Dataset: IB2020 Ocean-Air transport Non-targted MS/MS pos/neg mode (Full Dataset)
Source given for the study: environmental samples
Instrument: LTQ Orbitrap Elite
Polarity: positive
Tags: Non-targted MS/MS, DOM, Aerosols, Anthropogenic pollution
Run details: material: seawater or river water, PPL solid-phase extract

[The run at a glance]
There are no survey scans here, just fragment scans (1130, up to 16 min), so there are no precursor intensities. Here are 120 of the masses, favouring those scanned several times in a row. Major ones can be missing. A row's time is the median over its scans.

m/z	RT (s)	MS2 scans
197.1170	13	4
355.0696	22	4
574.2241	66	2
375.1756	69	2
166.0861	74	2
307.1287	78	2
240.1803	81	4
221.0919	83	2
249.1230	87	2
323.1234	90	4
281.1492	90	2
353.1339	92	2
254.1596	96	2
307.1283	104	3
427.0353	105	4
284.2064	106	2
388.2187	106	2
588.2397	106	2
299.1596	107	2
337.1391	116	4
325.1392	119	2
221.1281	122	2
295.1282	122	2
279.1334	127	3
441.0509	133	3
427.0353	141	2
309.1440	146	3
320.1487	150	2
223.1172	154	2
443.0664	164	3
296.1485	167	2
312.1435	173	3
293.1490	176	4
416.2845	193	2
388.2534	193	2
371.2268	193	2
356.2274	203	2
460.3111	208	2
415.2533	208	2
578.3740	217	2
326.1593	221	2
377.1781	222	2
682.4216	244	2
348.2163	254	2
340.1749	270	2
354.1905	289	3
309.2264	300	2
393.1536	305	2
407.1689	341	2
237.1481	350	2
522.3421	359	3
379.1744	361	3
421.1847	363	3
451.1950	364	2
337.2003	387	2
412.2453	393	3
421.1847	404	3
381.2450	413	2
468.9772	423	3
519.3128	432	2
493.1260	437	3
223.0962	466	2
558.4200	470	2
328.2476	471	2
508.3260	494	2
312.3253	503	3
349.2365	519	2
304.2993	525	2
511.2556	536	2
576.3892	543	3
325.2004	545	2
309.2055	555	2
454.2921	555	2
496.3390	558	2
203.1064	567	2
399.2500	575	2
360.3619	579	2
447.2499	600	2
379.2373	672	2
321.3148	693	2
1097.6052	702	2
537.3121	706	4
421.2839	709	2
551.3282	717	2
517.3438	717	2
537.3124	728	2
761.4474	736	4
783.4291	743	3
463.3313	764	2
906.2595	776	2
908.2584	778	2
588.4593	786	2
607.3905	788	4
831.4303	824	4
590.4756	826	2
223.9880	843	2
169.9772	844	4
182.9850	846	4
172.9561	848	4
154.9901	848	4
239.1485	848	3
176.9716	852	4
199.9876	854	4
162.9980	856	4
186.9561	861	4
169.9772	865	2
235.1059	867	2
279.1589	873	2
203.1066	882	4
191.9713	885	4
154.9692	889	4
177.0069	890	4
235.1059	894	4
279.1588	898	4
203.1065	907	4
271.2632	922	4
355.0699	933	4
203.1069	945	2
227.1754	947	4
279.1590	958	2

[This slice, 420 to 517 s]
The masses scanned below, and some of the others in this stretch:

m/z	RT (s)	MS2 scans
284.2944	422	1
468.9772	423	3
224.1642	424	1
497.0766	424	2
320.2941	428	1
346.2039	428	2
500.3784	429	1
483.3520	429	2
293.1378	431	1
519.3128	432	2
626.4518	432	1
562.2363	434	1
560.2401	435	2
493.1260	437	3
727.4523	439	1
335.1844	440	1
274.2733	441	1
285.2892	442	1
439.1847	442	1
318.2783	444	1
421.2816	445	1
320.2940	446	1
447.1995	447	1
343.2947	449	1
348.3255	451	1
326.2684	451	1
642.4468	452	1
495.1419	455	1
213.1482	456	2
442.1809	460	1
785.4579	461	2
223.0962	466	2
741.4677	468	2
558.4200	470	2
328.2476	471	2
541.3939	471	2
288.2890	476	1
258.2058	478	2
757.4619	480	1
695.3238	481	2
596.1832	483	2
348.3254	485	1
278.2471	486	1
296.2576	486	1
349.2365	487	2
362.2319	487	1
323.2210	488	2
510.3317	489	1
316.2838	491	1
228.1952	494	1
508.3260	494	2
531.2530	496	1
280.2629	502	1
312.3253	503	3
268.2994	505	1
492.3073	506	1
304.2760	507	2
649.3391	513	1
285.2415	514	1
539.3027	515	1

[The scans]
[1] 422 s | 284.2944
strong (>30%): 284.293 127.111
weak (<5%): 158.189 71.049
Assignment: Ion formula C18H38NO+; adduct and structure open.
Assigned peaks:
- 127.111 C8H15O+
- 158.189 C10H24N+
- 284.293 precursor

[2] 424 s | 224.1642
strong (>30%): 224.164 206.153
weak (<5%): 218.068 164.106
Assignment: Ion formula C13H22NO2+; adduct and structure open.
Assigned peaks:
- 164.106 C10H14NO+
- 206.153 C13H20NO+
- 224.164 precursor

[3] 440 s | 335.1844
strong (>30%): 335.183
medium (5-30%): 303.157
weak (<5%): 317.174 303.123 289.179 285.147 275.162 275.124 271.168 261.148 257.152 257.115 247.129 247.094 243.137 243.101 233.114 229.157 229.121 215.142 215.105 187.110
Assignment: Ion formula C19H27O5+; adduct and structure open.
Assigned peaks:
- 187.110 C13H15O+
- 215.105 C14H15O2+
- 215.142 C15H19O+
- 229.121 C15H17O2+
- 229.157 C16H21O+
- 243.137 C16H19O2+
- 257.115 C16H17O3+
- 257.152 C17H21O2+
- 271.168 C18H23O2+
- 285.147 C18H21O3+
- 289.179 C18H25O3+
- 303.157 C18H23O4+
- 317.174 C19H25O4+
- 335.183 precursor

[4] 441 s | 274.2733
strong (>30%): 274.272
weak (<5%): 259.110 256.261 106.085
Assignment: Ion formula C16H36NO2+; adduct and structure open.

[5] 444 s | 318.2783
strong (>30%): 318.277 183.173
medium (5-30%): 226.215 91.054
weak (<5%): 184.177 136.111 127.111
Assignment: Ion formula C21H36NO+; adduct and structure open. Class: Benzene and substituted derivatives.
Assigned peaks:
- 91.054 C7H7+
- 136.111 C9H14N+
- 183.173 C12H23O+
- 226.215 C14H28NO+
- 318.277 precursor

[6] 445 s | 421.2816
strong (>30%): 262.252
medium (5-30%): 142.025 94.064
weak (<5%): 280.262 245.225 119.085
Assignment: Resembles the [M+H]+ spectrum of Sphingosyl PE (d18:1) (CCCCCCCCCCCCCC=CC(O)C(N)COP(=O)([O-])OCC[NH3+], m/z 423.2982); the precursor differs by -H2. Ion C20H42N2O5P+, neutral C20H41N2O5P. The link is tentative.
Assigned peaks:
- 94.064 C6H8N+
- 119.085 C9H11+
- 142.025 C2H9NO4P+
- 245.225 C18H29+
- 262.252 C18H32N+
- 280.262 C18H34NO+

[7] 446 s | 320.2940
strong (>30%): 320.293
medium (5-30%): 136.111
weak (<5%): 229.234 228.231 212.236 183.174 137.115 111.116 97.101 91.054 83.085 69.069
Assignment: Ion formula C21H38NO+; adduct and structure open. Class: Benzene and substituted derivatives.
Assigned peaks:
- 69.069 C5H9+
- 83.085 C6H11+
- 91.054 C7H7+
- 97.101 C7H13+
- 111.116 C8H15+
- 136.111 C9H14N+
- 183.174 C12H23O+
- 212.236 C14H30N+
- 228.231 C14H30NO+
- 320.293 precursor

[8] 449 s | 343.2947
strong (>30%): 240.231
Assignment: Ion formula C19H39N2O3+; adduct and structure open.
Assigned peaks:
- 240.231 C15H30NO+

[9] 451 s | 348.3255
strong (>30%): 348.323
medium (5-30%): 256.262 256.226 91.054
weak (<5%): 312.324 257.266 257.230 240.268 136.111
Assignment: C23H42NO+; most likely C23H42NO as [M]+. No structure assigned. Class: Benzene and substituted derivatives.
Possible structures for C23H42NO [M]+ (probability):
- 0.07 CCCCCCCCCCCCC(O)C[N+](C)(C)Cc1ccccc1 (in silico)
- 0.04 CCCCCCCCCCCCCC(O)[N+](C)(C)Cc1ccccc1 (in silico)
- 0.03 benzyl-(1-hydroxytetradecan-2-yl)-dimethylazanium, CCCCCCCCCCCCC(CO)[N+](C)(C)Cc1ccccc1
- 0.03 C[N+](C)(CCCCCCCCCCCCCCO)Cc1ccccc1 (in silico)
- 0.83 none of these
Assigned peaks:
- 91.054 C7H7+
- 136.111 C9H14N+
- 240.268 C16H34N+
- 256.262 C16H34NO+
- 348.323 precursor

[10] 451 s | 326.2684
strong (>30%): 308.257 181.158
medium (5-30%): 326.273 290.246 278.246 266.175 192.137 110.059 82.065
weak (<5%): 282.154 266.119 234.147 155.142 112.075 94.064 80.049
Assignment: Ion formula C19H36NO3+; adduct and structure open.
Assigned peaks:
- 82.065 C5H8N+
- 110.059 C6H8NO+
- 112.075 C6H10NO+
- 181.158 C12H21O+
- 278.246 C18H32NO+
- 290.246 C19H32NO+
- 308.257 C19H34NO2+

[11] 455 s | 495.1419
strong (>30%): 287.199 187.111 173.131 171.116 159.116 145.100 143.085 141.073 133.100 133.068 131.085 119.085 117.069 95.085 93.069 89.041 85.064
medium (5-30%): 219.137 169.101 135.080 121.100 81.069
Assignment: Formula candidates: C22H27N2O9S+ 0.28. By mass alone: 173.131 C13H17+, 171.116 C13H15+, 169.101 C13H13+, 159.116 C12H15+, 145.100 C11H13+, 143.085 C11H11+, 135.080 C9H11O+, 133.100 C10H13+, 131.085 C10H11+, 121.100 C9H13+, 119.085 C9H11+, 117.069 C9H9+, 95.085 C7H11+, 93.069 C7H9+, 85.064 C5H9O+, 81.069 C6H9+.

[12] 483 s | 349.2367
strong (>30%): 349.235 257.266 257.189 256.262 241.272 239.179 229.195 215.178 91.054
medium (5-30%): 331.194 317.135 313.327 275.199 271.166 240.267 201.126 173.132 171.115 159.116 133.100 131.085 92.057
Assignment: Ion formula C21H33O4+; adduct and structure open.
Assigned peaks:
- 91.054 C7H7+
- 131.085 C10H11+
- 133.100 C10H13+
- 159.116 C12H15+
- 173.132 C13H17+
- 201.126 C14H17O+
- 215.178 C16H23+
- 229.195 C17H25+
- 239.179 C18H23+
- 257.189 C18H25O+
- 275.199 C18H27O2+
- 349.235 precursor

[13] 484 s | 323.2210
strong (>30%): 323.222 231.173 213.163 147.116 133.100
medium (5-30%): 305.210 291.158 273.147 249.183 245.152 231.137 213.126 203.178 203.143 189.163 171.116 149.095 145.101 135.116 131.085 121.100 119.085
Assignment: Ion formula C19H31O4+; adduct and structure open.
Assigned peaks:
- 119.085 C9H11+
- 121.100 C9H13+
- 131.085 C10H11+
- 133.100 C10H13+
- 135.116 C10H15+
- 145.101 C11H13+
- 147.116 C11H15+
- 149.095 C10H13O+
- 171.116 C13H15+
- 189.163 C14H21+
- 203.143 C14H19O+
- 203.178 C15H23+
- 213.163 C16H21+
- 231.173 C16H23O+
- 245.152 C16H21O2+
- 249.183 C16H25O2+
- 305.210 C19H29O3+
- 323.222 precursor

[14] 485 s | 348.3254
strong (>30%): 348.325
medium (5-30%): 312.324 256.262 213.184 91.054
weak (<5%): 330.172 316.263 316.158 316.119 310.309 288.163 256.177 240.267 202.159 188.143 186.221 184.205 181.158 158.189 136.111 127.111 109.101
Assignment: Ion formula C23H42NO+; adduct and structure open. Class: Benzene and substituted derivatives.
Assigned peaks:
- 91.054 C7H7+
- 109.101 C8H13+
- 127.111 C8H15O+
- 136.111 C9H14N+
- 158.189 C10H24N+
- 181.158 C12H21O+
- 184.205 C12H26N+
- 186.221 C12H28N+
- 188.143 C13H18N+
- 240.267 C16H34N+
- 256.262 C16H34NO+
- 310.309 C20H40NO+
- 348.325 precursor

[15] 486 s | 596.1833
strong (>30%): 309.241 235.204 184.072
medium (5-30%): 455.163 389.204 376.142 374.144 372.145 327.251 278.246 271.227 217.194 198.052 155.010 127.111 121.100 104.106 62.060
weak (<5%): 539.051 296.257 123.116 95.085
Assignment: By mass alone: 127.111 C8H15O+, 121.100 C9H13+, 104.106 C5H14NO+, 62.060 C2H8NO+.

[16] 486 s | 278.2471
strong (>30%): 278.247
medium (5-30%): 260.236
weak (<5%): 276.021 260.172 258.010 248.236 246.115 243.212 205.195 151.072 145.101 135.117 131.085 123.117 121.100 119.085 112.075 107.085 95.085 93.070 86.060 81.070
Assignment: Ion formula C18H32NO+; adduct and structure open.
Assigned peaks:
- 81.070 C6H9+
- 86.060 C4H8NO+
- 93.070 C7H9+
- 95.085 C7H11+
- 107.085 C8H11+
- 112.075 C6H10NO+
- 119.085 C9H11+
- 121.100 C9H13+
- 123.117 C9H15+
- 131.085 C10H11+
- 135.117 C10H15+
- 145.101 C11H13+
- 205.195 C15H25+
- 248.236 C17H30N+
- 260.236 C18H30N+
- 278.247 precursor

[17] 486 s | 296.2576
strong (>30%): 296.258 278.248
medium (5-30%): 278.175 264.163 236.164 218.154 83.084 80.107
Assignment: Ion formula C18H34NO2+; adduct and structure open.

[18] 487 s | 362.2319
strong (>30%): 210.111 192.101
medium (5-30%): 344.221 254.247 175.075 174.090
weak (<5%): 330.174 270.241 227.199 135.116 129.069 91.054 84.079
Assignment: C21H32NO4+; most likely C21H31NO4 as [M+H]+. No structure assigned.
Assigned peaks:
- 91.054 C7H7+
- 135.116 C10H15+
- 174.090 C11H12NO+
- 175.075 C11H11O2+
- 192.101 C11H14NO2+
- 210.111 C11H16NO3+
- 227.199 C14H27O2+
- 344.221 C21H30NO3+

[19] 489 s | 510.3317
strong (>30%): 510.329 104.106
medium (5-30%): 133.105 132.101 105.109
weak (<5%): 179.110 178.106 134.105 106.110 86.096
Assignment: By mass alone: 132.101 C6H14NO2+, 104.106 C5H14NO+. Commonly read as 104.106 (choline), though other structures fit.

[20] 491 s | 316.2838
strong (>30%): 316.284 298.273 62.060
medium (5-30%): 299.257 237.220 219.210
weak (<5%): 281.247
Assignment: Ion formula C18H38NO3+; adduct and structure open.
Assigned peaks:
- 62.060 C2H8NO+
- 219.210 C16H27+
- 237.220 C16H29O+
- 298.273 C18H36NO2+
- 299.257 C18H35O3+
- 316.284 precursor

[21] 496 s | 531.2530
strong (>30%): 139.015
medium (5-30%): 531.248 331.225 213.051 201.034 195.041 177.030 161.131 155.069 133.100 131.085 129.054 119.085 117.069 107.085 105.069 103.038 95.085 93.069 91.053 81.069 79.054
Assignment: Formula candidates: C26H44O7PS+ 0.10. By mass alone: 161.131 C12H17+, 155.069 C8H11O3+, 133.100 C10H13+, 131.085 C10H11+, 129.054 C6H9O3+, 119.085 C9H11+, 117.069 C9H9+, 107.085 C8H11+, 105.069 C8H9+, 103.038 C4H7O3+, 95.085 C7H11+, 93.069 C7H9+, 91.053 C7H7+, 81.069 C6H9+, 79.054 C6H7+.

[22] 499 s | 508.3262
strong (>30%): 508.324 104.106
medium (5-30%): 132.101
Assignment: Likely CCC=CCC=CCC=CCC=CCC=CCC(=O)OCC(O)COC(OCC[N+](C)(C)C)C(=O)[O-] or a close isomer (C28H45NO7, [M+H]+).
Assigned peaks:
- 104.106 C5H14NO+
- 132.101 C6H14NO2+
- 508.324 precursor

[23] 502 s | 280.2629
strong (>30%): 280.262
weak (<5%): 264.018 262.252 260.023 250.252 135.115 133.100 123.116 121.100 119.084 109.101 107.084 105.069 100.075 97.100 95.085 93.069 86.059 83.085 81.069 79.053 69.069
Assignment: A weak lead: SPB 18:2;O2, C18H35NO2, [M+H-H2O]+.
Assigned peaks:
- 69.069 C5H9+
- 79.053 C6H7+
- 81.069 C6H9+
- 83.085 C6H11+
- 86.059 C4H8NO+
- 93.069 C7H9+
- 95.085 C7H11+
- 97.100 C7H13+
- 100.075 C5H10NO+
- 105.069 C8H9+
- 107.084 C8H11+
- 109.101 C8H13+
- 119.084 C9H11+
- 121.100 C9H13+
- 123.116 C9H15+
- 133.100 C10H13+
- 135.115 C10H15+
- 250.252 C17H32N+
- 262.252 C18H32N+
- 280.262 precursor

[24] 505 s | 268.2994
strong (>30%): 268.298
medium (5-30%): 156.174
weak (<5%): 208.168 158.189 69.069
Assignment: C18H38N+; most likely C18H38N as [M]+. No structure assigned. Class: Organonitrogen compounds.
Possible structures for C18H38N [M]+ (probability):
- 0.18 C=CCCCCCC[N+](C)(C)CCCCCCCC (in silico)
- 0.82 none of these
Assigned peaks:
- 69.069 C5H9+
- 156.174 C10H22N+
- 158.189 C10H24N+
- 268.298 precursor

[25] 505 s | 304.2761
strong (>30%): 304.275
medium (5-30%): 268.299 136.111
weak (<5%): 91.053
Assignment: C18H39ClN+; most likely C18H38ClN as [M+H]+. No structure assigned.
Possible structures for C18H38ClN [M+H]+ (probability):
- 0.07 12-chlorooctadecan-1-amine, CCCCCCC(Cl)CCCCCCCCCCCN
- 0.03 3-chloro-N,N-dimethylhexadecan-1-amine, CCCCCCCCCCCCCC(Cl)CCN(C)C
- 0.90 none of these
Assigned peaks:
- 268.299 C18H38N+
- 304.275 precursor

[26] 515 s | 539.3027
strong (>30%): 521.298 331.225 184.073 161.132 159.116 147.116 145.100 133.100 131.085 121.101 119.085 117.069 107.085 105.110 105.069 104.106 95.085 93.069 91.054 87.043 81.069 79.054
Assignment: Formula candidates: C31H44N2O4P+ 0.33. By mass alone: 161.132 C12H17+, 159.116 C12H15+, 147.116 C11H15+, 145.100 C11H13+, 131.085 C10H11+, 121.101 C9H13+, 119.085 C9H11+, 117.069 C9H9+, 107.085 C8H11+, 105.069 C8H9+, 104.106 C5H14NO+, 95.085 C7H11+, 93.069 C7H9+, 91.054 C7H7+, 87.043 C4H7O2+, 81.069 C6H9+, 79.054 C6H7+. Commonly read as 104.106 (choline), 91.054 (benzyl or tropylium), though other structures fit.

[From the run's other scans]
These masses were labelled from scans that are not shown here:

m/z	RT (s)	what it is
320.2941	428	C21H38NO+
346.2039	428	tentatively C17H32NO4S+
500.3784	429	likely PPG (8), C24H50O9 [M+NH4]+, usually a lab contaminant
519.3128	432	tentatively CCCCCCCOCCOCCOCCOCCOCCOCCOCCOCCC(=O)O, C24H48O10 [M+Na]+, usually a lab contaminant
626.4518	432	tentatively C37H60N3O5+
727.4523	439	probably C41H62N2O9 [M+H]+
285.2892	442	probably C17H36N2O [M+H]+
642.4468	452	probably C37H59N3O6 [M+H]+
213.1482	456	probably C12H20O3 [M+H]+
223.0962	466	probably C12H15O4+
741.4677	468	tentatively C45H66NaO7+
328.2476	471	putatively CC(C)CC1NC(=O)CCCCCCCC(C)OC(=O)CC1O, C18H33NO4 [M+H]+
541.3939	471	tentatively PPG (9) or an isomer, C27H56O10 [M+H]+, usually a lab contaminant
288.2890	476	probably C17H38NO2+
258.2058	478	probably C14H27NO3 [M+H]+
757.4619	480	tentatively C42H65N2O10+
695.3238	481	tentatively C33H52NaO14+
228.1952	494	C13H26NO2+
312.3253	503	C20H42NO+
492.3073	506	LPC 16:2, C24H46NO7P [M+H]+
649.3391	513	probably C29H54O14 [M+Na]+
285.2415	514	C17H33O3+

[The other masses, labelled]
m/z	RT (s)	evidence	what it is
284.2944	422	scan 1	C18H38NO+
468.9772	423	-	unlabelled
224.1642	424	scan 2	C13H22NO2+
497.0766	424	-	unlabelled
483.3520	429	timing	probably [M+H]+ of the molecule that gives 500.3784 (likely PPG (8)), usually a lab contaminant
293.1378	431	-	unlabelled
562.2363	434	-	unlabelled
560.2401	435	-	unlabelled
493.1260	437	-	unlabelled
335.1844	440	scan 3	C19H27O5+
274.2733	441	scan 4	probably C16H36NO2+
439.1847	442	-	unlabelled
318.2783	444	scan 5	C21H36NO+
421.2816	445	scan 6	probably C20H41N2O5P [M+H]+
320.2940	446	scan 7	C21H38NO+
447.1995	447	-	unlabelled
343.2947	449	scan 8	C19H39N2O3+
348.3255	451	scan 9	probably C23H42NO [M]+
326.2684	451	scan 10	C19H36NO3+
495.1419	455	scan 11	unlabelled
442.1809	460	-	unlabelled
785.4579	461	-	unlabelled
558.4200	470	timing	probably [M+NH4]+ of the molecule that gives 541.3939 (tentatively PPG (9) or an isomer), usually a lab contaminant
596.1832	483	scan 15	unlabelled
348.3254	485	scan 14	C23H42NO+
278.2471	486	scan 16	C18H32NO+
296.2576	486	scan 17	probably C18H34NO2+
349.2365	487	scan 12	C21H33O4+
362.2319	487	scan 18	probably C21H31NO4 [M+H]+
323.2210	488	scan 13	C19H31O4+
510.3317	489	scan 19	unlabelled
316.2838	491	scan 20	C18H38NO3+
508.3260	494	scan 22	likely CCC=CCC=CCC=CCC=CCC=CCC(=O)OCC(O)COC(OCC[N+](C)(C)C)C(=O)[O-] or an isomer, C28H45NO7 [M+H]+
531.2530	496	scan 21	unlabelled
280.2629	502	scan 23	tentatively SPB 18:2;O2, C18H35NO2 [M+H-H2O]+
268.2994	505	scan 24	probably C18H38N [M]+
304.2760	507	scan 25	probably C18H38ClN [M+H]+
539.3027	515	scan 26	unlabelled

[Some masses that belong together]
- At 429 s, 2 masses probably come from one molecule, likely PPG (8) (C24H50O9), usually a lab contaminant: 500.3784 [M+NH4]+ and 483.3520 [M+H]+.
- At 471 s, 2 masses probably come from one molecule, tentatively PPG (9) or an isomer (C27H56O10), usually a lab contaminant: 541.3939 [M+H]+ and 558.4200 [M+NH4]+.